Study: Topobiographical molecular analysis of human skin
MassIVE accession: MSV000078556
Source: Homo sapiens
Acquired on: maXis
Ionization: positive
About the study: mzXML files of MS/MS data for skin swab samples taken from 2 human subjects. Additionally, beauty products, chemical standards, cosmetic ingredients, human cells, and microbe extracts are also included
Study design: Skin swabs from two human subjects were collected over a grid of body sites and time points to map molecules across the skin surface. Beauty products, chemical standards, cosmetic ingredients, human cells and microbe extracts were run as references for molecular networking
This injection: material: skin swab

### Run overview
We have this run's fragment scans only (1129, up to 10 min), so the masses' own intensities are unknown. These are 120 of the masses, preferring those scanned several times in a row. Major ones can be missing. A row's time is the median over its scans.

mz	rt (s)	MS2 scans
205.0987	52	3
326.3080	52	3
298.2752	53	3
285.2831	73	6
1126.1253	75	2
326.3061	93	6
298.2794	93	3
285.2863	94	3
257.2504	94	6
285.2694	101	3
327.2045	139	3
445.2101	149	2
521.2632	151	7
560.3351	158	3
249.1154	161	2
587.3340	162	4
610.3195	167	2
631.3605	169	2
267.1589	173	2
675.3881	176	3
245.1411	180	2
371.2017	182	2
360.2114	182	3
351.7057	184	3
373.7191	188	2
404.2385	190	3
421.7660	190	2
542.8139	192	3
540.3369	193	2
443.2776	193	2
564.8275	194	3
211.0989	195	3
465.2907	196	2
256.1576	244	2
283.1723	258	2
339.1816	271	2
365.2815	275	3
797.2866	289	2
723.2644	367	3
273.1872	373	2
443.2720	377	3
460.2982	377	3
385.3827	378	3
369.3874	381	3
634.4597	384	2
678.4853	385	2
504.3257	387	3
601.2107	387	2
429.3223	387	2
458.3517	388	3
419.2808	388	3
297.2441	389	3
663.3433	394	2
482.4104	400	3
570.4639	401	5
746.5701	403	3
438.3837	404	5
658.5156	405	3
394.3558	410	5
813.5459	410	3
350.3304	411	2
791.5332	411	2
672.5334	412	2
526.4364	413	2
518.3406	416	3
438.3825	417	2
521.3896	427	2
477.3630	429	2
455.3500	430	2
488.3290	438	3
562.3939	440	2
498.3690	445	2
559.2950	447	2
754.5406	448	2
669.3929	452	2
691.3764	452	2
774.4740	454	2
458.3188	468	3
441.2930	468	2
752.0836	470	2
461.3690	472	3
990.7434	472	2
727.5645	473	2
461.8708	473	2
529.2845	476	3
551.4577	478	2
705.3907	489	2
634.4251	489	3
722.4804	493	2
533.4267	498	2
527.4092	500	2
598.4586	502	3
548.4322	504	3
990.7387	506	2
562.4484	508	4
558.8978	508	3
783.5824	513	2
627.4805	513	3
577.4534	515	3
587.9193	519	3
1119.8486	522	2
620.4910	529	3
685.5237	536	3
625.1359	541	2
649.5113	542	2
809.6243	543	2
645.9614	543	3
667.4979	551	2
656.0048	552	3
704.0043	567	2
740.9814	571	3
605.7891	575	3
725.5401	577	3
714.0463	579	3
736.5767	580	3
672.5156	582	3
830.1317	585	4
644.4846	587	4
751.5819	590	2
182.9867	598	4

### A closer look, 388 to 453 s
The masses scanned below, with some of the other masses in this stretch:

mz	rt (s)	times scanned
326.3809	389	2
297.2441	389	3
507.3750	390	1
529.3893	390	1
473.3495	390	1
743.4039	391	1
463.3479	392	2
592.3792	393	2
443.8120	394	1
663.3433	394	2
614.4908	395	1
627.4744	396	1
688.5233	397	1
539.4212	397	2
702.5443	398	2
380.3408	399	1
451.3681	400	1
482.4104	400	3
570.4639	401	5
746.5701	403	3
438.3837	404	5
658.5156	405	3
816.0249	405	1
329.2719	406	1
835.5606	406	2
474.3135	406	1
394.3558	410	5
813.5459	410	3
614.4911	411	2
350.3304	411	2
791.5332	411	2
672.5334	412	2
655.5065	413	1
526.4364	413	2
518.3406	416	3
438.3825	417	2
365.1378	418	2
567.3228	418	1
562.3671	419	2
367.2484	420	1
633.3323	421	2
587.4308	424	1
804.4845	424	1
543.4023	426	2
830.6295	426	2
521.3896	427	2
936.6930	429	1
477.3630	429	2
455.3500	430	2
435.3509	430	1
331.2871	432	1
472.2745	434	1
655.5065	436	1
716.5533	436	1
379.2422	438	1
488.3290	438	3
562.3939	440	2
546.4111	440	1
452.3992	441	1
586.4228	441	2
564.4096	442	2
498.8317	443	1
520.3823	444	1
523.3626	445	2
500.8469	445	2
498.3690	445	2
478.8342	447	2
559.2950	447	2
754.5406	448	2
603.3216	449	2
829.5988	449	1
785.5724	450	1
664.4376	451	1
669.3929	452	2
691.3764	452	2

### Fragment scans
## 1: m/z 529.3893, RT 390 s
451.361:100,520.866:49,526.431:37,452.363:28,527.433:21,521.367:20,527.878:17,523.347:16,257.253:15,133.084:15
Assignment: Ion formula probably C33H53O5+. Much of the strong signal is not assigned to this ion.

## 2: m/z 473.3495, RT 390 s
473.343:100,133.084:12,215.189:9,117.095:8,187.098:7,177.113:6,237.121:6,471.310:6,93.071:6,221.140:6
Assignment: Ion formula probably C26H49O7+. This scan alone may not settle the call.

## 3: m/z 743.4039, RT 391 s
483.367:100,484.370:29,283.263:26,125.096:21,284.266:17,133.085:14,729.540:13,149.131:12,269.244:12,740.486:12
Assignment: Tentatively the lipid PI 25:1;O2 (C34H63O15P, [M+H]+). This scan alone may not settle the call.
Peak formulas, by exact mass: 283.263: C18H35O2+ | 269.244: C17H33O2+ | 149.131: C11H17+ | 133.085: C6H13O3+ | 125.096: C8H13O+

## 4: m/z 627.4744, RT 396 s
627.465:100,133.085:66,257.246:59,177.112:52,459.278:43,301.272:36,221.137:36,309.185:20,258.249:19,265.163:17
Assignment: Ion C32H67O11+, likely [M+H]+ of C32H66O11; structure open. Likely class: Organooxygen compounds.
Peak formulas, by exact mass: 627.465: precursor | 459.278: C20H43O11+ | 301.272: C18H37O3+ | 265.163: C12H25O6+ | 257.246: C16H33O2+ | 221.137: C10H21O5+ | 177.112: C8H17O4+ | 133.085: C6H13O3+
Possible structures for C32H66O11 [M+H]+ (probability): CCCCCCCCCCCCOCCOCCOCCOCCOCCOCCOCCOCCOCCOCCO 0.38 | something else 0.62

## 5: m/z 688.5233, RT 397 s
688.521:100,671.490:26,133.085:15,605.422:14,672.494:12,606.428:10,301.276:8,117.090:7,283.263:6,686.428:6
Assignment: The ion is C34H74NO12+. Likely class: Organooxygen compounds. This scan alone may not settle the call.
Peak formulas, by exact mass: 688.521: precursor | 671.490: C34H71O12+ loss of NH3 | 283.263: C18H35O2+ | 133.085: C6H13O3+ | 117.090: C6H13O2+

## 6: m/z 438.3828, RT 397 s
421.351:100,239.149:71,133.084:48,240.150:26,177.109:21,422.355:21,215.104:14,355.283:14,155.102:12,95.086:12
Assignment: Ion formula probably C23H52NO6+. This scan alone may not settle the call.
Peak formulas, by exact mass: 421.351: C23H49O6+ loss of NH3 | 239.149: C10H23O6+ | 95.086: C7H11+
Possible structures for C23H48O6 [M+NH4]+ (probability): 2-[2-[2-[2-(2-tridecoxyethoxy)ethoxy]ethoxy]ethoxy]ethanol, CCCCCCCCCCCCCOCCOCCOCCOCCOCCO 0.09 | CC(C)CCCCCCCCCCOCCOCCOCCOCCOCCO 0.03 | something else 0.88

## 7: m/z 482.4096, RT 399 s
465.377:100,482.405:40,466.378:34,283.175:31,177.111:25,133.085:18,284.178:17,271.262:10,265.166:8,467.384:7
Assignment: Ion C25H56NO7+, likely [M+NH4]+ of C25H52O7; structure open. Likely class: Organooxygen compounds.
Peak formulas, by exact mass: 482.405: precursor | 465.377: C25H53O7+ loss of NH3 | 283.175: C12H27O7+
Possible structures for C25H52O7 [M+NH4]+ (probability): CCCCCCCCCCCCCOCCOCCOCCOCCOCCOCCO 0.33 | CC(C)CCCCCCCCCCOCCOCCOCCOCCOCCOCCO 0.15 | something else 0.52

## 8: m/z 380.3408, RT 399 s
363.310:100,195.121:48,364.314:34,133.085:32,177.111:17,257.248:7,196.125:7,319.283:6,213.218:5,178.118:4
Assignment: Tentatively 3,6,9,12-Tetraoxatetracosan-1-ol, CCCCCCCCCCCCOCCOCCOCCOCCO or a related isomer (C20H42O5, [M+NH4]+). Likely class: Organooxygen compounds.
Peak formulas, by exact mass: 363.310: C20H43O5+ loss of NH3 | 319.283: C18H39O4+ loss of C2H7NO | 195.121: C8H19O5+

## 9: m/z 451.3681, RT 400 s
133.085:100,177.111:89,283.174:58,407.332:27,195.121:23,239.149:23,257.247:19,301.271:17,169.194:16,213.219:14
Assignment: Tentatively Hexaethylene glycol monododecyl ether, CCCCCCCCCCCCOCCOCCOCCOCCOCCOCCO or a related isomer (C24H50O7, [M+H]+). Likely class: Organooxygen compounds.
Peak formulas, by exact mass: 407.332: C22H47O6+ loss of C2H4O | 301.271: C18H37O3+ | 283.174: C12H27O7+ | 257.247: C16H33O2+ | 239.149: C10H23O6+ | 213.219: C14H29O+ | 195.121: C8H19O5+ | 169.194: C12H25+
Possible structures for C24H50O7 [M+H]+ (probability): Hexaethylene glycol monododecyl ether, CCCCCCCCCCCCOCCOCCOCCOCCOCCOCCO 0.34 | something else 0.66

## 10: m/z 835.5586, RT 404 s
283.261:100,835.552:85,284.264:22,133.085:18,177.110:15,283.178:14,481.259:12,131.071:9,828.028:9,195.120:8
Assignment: Ion formula probably C42H79N2O14+. This scan alone may not settle the call.
Peak formulas, by exact mass: 835.552: precursor | 481.259: C22H41O11+ | 283.261: C18H35O2+ | 283.178: C18H23N2O+ | 195.120: C8H19O5+ | 177.110: C8H17O4+ | 133.085: C6H13O3+

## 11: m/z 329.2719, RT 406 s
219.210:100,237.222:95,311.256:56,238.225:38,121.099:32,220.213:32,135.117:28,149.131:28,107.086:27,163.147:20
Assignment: The ion is C19H37O4+.
Peak formulas, by exact mass: 311.256: C19H35O3+ loss of H2O | 237.222: C16H29O+ loss of C3H8O3 | 219.210: C16H27+ | 163.147: C12H19+ | 149.131: C11H17+ | 135.117: C10H15+ | 121.099: C9H13+ | 107.086: C8H11+

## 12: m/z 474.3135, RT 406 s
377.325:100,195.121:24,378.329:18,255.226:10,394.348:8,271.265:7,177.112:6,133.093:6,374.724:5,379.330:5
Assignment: Ion formula probably C21H48NO8S+. This scan alone may not settle the call.
Peak formulas, by exact mass: 377.325: C21H45O5+ loss of H3NO3S | 177.112: C8H17O4+
Possible structures for C21H44O8S [M+NH4]+ (probability): CCCCCCCCCCCCCOCCOCCOCCOCCOS(=O)(=O)O 0.23 | something else 0.77

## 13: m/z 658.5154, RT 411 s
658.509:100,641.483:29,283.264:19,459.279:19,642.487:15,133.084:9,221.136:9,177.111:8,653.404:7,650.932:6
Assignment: Ion C33H72NO11+, likely [M+NH4]+ of C33H68O11; structure open. Likely class: Organooxygen compounds. This scan alone may not settle the call.
Peak formulas, by exact mass: 658.509: precursor | 641.483: C33H69O11+ loss of NH3 | 459.279: C20H43O11+ | 283.264: C18H35O2+ | 221.136: C10H21O5+ | 177.111: C8H17O4+ | 133.084: C6H13O3+
Possible structures for C33H68O11 [M+NH4]+ (probability): C13-Alcohol-10-ethoxylate, CCCCCCCCCCCCCOCCOCCOCCOCCOCCOCCOCCOCCOCCOCCO 0.30 | CC(C)CCCCCCCCCCOCCOCCOCCOCCOCCOCCOCCOCCOCCOCCO 0.08 | something else 0.62

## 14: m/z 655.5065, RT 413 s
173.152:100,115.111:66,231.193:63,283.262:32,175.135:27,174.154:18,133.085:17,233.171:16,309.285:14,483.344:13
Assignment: Ion formula probably C36H72NaO8+. This scan alone may not settle the call.
Peak formulas, by exact mass: 283.262: C18H35O2+ | 233.171: C12H25O4+ | 231.193: C13H27O3+ | 173.152: C10H21O2+ | 115.111: C7H15O+
Possible structures for C18H36O4 [2M+Na]+ (probability): 9,10-Dihydroxystearic acid, CCCCCCCCC(O)C(O)CCCCCCCC(=O)O 0.15 | something else 0.85

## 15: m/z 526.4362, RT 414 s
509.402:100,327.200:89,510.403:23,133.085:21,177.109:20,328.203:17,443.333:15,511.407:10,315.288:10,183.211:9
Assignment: Ion C27H60NO8+, likely [M+NH4]+ of C27H56O8; structure open.
Peak formulas, by exact mass: 509.402: C27H57O8+ loss of NH3 | 327.200: C14H31O8+ | 183.211: C13H27+
Possible structures for C27H56O8 [M+NH4]+ (probability): CCCCCCCCCCCCCOCCOCCOCCOCCOCCOCCOCCO 0.22 | CC(C)CCCCCCCCCCOCCOCCOCCOCCOCCOCCOCCO 0.08 | something else 0.70

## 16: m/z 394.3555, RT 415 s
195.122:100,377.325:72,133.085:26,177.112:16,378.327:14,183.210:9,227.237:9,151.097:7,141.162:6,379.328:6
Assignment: Ion C21H48NO5+, likely [M+NH4]+ of C21H44O5; structure open.
Peak formulas, by exact mass: 377.325: C21H45O5+ loss of NH3 | 195.122: C8H19O5+ | 183.210: C13H27+ | 151.097: C6H15O4+ | 141.162: C10H21+
Possible structures for C21H44O5 [M+NH4]+ (probability): 2-[2-[2-(2-tridecoxyethoxy)ethoxy]ethoxy]ethanol, CCCCCCCCCCCCCOCCOCCOCCOCCO 0.25 | 2-[2-[2-[2-(11-methyldodecoxy)ethoxy]ethoxy]ethoxy]ethanol, CC(C)CCCCCCCCCCOCCOCCOCCOCCO 0.03 | something else 0.72

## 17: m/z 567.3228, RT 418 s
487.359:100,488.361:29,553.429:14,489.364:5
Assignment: Tentatively CCCCCCCCCCCCCOCCOCCOCCOCCOCCOCCOS(=O)(=O)O or a related isomer (C25H52O10S, [M+Na]+). Likely class: Organic sulfuric acids and derivatives.
Peak formulas, by exact mass: 487.359: C25H52NaO7+ loss of SO3

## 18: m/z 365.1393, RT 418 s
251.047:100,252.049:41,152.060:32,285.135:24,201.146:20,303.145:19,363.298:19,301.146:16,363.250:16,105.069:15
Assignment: Ion formula probably C20H22NaO5+. This ion alone may not settle the call.

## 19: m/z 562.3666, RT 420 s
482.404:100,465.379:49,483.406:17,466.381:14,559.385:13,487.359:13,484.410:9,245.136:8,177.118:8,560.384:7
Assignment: Appears at about the same time as scan 17, and the two masses fit one molecule, C25H52O10S, as [M+Na]+ there and [M+NH4]+ here. That would make the ion C25H56NO10S+.

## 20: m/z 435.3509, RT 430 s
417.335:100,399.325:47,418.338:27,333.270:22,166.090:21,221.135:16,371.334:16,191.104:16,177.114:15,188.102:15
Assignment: Ion formula probably C27H47O4+.
Peak formulas, by exact mass: 417.335: C27H45O3+ loss of H2O | 399.325: C27H43O2+ loss of 2 H2O | 191.104: C12H15O2+
Possible structures for C27H46O4 [M+H]+ (probability): cholest-7-en-3beta,5alpha,6alpha,9alpha-tetrol, CC(C)CCCC(C)C1CCC2C3=CC(O)C4(O)CC(O)CCC4(C)C3(O)CCC21C 0.11 | astropectenol B, CC(C)CCCC(C)C1CC2(O)OOC3CC4CC(O)CCC4(C)C4CCC1(C)C2C34 0.05 | CC(C)CCCC(C)C1CCC2C1(C)CCC1C23OC3C(O)C2(O)CC(O)CCC12C 0.04 | something else 0.80

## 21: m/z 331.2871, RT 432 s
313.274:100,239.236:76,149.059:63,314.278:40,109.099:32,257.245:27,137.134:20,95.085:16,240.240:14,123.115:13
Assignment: Ion C19H39O4+, likely [M+H]+ of C19H38O4; structure open.
Peak formulas, by exact mass: 313.274: C19H37O3+ loss of H2O | 257.245: C16H33O2+ loss of C3H6O2 | 239.236: C16H31O+ loss of C3H8O3 | 123.115: C9H15+ | 109.099: C8H13+ | 95.085: C7H11+

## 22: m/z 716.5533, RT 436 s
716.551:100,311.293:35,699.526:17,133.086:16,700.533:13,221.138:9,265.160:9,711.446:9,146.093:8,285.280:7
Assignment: Ion C36H78NO12+, likely [M+NH4]+ of C36H74O12; structure open. This scan alone may not settle the call.
Peak formulas, by exact mass: 716.551: precursor | 699.526: C36H75O12+ loss of NH3 | 311.293: C20H39O2+ | 285.280: C18H37O2+ | 221.138: C10H21O5+ | 133.086: C6H13O3+
Possible structures for C36H74O12 [M+NH4]+ (probability): CCCCCCCCCCCCCCOCCOCCOCCOCCOCCOCCOCCOCCOCCOCCOCCO 0.27 | something else 0.73

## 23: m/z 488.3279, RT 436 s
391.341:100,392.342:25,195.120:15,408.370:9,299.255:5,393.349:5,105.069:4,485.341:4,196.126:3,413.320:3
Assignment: Tentatively CCCCCCCCCCCCCCOCCOCCOCCOCCOS(=O)(=O)O or a related isomer (C22H46O8S, [M+NH4]+). Likely class: Organic sulfuric acids and derivatives.
Peak formulas, by exact mass: 391.341: C22H47O5+ loss of H3NO3S

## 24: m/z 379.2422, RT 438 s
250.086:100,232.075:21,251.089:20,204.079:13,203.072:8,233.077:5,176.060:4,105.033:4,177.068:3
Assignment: Likely Octocrylene, CCCCC(CC)COC(=O)C(C#N)=C(c1ccccc1)c1ccccc1 (C24H27NO2, [M+NH4]+). Likely class: Benzene and substituted derivatives.
Peak formulas, by exact mass: 250.086: C16H12NO2+ (piece *OC(=O)C(C#N)=C(c1ccccc1)c1ccccc1) | 204.079: C15H10N+ (piece *C(C#N)=C(c1ccccc1)c1ccccc1)
Possible structures for C24H27NO2 [M+NH4]+ (probability): Octocrylene, CCCCC(CC)COC(=O)C(C#N)=C(c1ccccc1)c1ccccc1 0.78 | octan-2-yl 2-cyano-3,3-diphenylprop-2-enoate, CCCCCCC(C)OC(=O)C(C#N)=C(c1ccccc1)c1ccccc1 0.04 | something else 0.18

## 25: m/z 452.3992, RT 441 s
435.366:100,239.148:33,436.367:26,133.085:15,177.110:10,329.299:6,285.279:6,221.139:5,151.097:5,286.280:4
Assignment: Tentatively CCCCCCCCCCCCCCOCCOCCOCCOCCOCCO or a related isomer (C24H50O6, [M+NH4]+). Likely class: Organooxygen compounds.
Peak formulas, by exact mass: 435.366: C24H51O6+ loss of NH3 | 239.148: C10H23O6+ | 151.097: C6H15O4+

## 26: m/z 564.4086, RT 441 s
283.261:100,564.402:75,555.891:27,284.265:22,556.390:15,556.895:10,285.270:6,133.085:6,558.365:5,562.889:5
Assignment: Ion formula probably C27H59NNaO9+. This ion alone may not settle the call.
Peak formulas, by exact mass: 564.402: precursor | 283.261: C18H35O2+ | 133.085: C6H13O3+

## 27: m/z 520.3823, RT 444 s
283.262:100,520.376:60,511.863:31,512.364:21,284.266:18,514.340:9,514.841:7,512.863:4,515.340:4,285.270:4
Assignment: Ion formula probably C25H55NNaO8+. This ion alone may not settle the call.
Peak formulas, by exact mass: 520.376: precursor | 283.262: C18H35O2+

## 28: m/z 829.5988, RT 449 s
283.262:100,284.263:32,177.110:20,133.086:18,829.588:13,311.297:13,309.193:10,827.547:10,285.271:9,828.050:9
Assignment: Ion formula probably C46H86O10P+. This ion alone may not settle the call.
Peak formulas, by exact mass: 829.588: precursor | 283.262: C18H35O2+

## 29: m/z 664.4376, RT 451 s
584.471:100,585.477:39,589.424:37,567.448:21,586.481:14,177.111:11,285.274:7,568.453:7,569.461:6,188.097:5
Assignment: Ion formula probably C30H66NO12S+.

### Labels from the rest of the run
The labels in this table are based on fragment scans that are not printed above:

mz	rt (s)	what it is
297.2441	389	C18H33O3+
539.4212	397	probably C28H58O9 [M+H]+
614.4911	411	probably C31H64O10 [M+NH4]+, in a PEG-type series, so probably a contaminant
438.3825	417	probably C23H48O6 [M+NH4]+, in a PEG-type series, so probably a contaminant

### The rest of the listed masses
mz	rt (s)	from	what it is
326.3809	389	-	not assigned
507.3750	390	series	probably a PEG-type polymer or detergent, one of a series with steps of C2H4O
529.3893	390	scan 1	tentatively C33H53O5+ (the spectrum may be mixed), in a PEG-type series, so probably a contaminant
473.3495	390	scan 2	tentatively C26H49O7+
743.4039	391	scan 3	tentatively PI 25:1;O2, C34H63O15P [M+H]+
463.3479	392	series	probably a PEG-type polymer or detergent, one of a series with steps of C2H4O
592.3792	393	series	probably a PEG-type polymer or detergent, one of a series with steps of C2H4O
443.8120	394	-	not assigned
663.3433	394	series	probably a PEG-type polymer or detergent, one of a series with steps of C2H4O
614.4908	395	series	probably a PEG-type polymer or detergent, one of a series with steps of C2H4O
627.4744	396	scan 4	probably C32H66O11 [M+H]+
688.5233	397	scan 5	probably C34H74NO12+
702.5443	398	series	probably a PEG-type polymer or detergent, one of a series with steps of C2H4O
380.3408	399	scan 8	tentatively 3,6,9,12-Tetraoxatetracosan-1-ol or an isomer, C20H42O5 [M+NH4]+, usually a lab contaminant
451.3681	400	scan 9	tentatively Hexaethylene glycol monododecyl ether or an isomer, C24H50O7 [M+H]+, usually a lab contaminant
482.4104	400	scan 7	probably C25H52O7 [M+NH4]+, in a PEG-type series, so probably a contaminant
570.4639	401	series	probably a PEG-type polymer or detergent, one of a series with steps of C2H4O
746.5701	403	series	probably a PEG-type polymer or detergent, one of a series with steps of C2H4O
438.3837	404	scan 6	tentatively C23H52NO6+, in a PEG-type series, so probably a contaminant
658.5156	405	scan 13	probably C33H68O11 [M+NH4]+, in a PEG-type series, so probably a contaminant
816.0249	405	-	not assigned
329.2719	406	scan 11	C19H37O4+
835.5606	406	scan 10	tentatively C42H79N2O14+
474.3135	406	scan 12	tentatively C21H48NO8S+
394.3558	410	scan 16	probably C21H44O5 [M+NH4]+, in a PEG-type series, so probably a contaminant
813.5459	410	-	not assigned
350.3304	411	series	probably a PEG-type polymer or detergent, one of a series with steps of C2H4O
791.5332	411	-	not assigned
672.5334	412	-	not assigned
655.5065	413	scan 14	tentatively C36H72NaO8+
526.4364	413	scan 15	probably C27H56O8 [M+NH4]+, in a PEG-type series, so probably a contaminant
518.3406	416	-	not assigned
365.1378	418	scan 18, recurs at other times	tentatively C20H22NaO5+ (perhaps background, or a peak's tail)
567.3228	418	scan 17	tentatively CCCCCCCCCCCCCOCCOCCOCCOCCOCCOCCOS(=O)(=O)O or an isomer, C25H52O10S [M+Na]+, usually a lab contaminant
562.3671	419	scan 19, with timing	probably [M+NH4]+ of the molecule that gives 567.3228 (tentatively CCCCCCCCCCCCCOCCOCCOCCOCCOCCOCCOS(=O)(=O)O or an isomer), usually a lab contaminant
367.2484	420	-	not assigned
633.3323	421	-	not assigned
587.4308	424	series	probably a PEG-type polymer or detergent, one of a series with steps of C2H4O
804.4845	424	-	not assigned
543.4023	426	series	probably a PEG-type polymer or detergent, one of a series with steps of C2H4O
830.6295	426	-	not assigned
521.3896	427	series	probably a PEG-type polymer or detergent, one of a series with steps of C2H4O
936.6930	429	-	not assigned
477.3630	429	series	probably a PEG-type polymer or detergent, one of a series with steps of C2H4O
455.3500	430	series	probably a PEG-type polymer or detergent, one of a series with steps of C2H4O
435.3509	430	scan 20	tentatively C27H47O4+
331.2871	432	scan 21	probably C19H38O4 [M+H]+
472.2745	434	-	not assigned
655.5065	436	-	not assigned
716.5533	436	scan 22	probably C36H74O12 [M+NH4]+
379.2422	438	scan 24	likely Octocrylene, C24H27NO2 [M+NH4]+, usually a lab contaminant
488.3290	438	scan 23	tentatively CCCCCCCCCCCCCCOCCOCCOCCOCCOS(=O)(=O)O or an isomer, C22H46O8S [M+NH4]+, usually a lab contaminant
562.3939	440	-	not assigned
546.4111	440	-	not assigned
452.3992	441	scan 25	tentatively CCCCCCCCCCCCCCOCCOCCOCCOCCOCCO or an isomer, C24H50O6 [M+NH4]+, usually a lab contaminant
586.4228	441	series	probably a PEG-type polymer or detergent, one of a series with steps of C2H4O
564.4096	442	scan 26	tentatively C27H59NNaO9+, in a PEG-type series, so probably a contaminant
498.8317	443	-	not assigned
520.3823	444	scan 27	tentatively C25H55NNaO8+, in a PEG-type series, so probably a contaminant
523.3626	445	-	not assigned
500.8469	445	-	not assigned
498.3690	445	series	probably a PEG-type polymer or detergent, one of a series with steps of C2H4O
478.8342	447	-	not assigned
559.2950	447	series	probably a PEG-type polymer or detergent, one of a series with steps of C2H4O
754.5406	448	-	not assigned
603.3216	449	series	probably a PEG-type polymer or detergent, one of a series with steps of C2H4O
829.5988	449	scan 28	tentatively C46H86O10P+
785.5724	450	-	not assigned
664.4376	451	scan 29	tentatively C30H66NO12S+
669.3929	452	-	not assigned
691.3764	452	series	probably a PEG-type polymer or detergent, one of a series with steps of C2H4O

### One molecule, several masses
- At 418 s, 2 masses probably come from one molecule, tentatively CCCCCCCCCCCCCOCCOCCOCCOCCOCCOCCOS(=O)(=O)O or an isomer (C25H52O10S), usually a lab contaminant: 567.3228 [M+Na]+ and 562.3671 [M+NH4]+.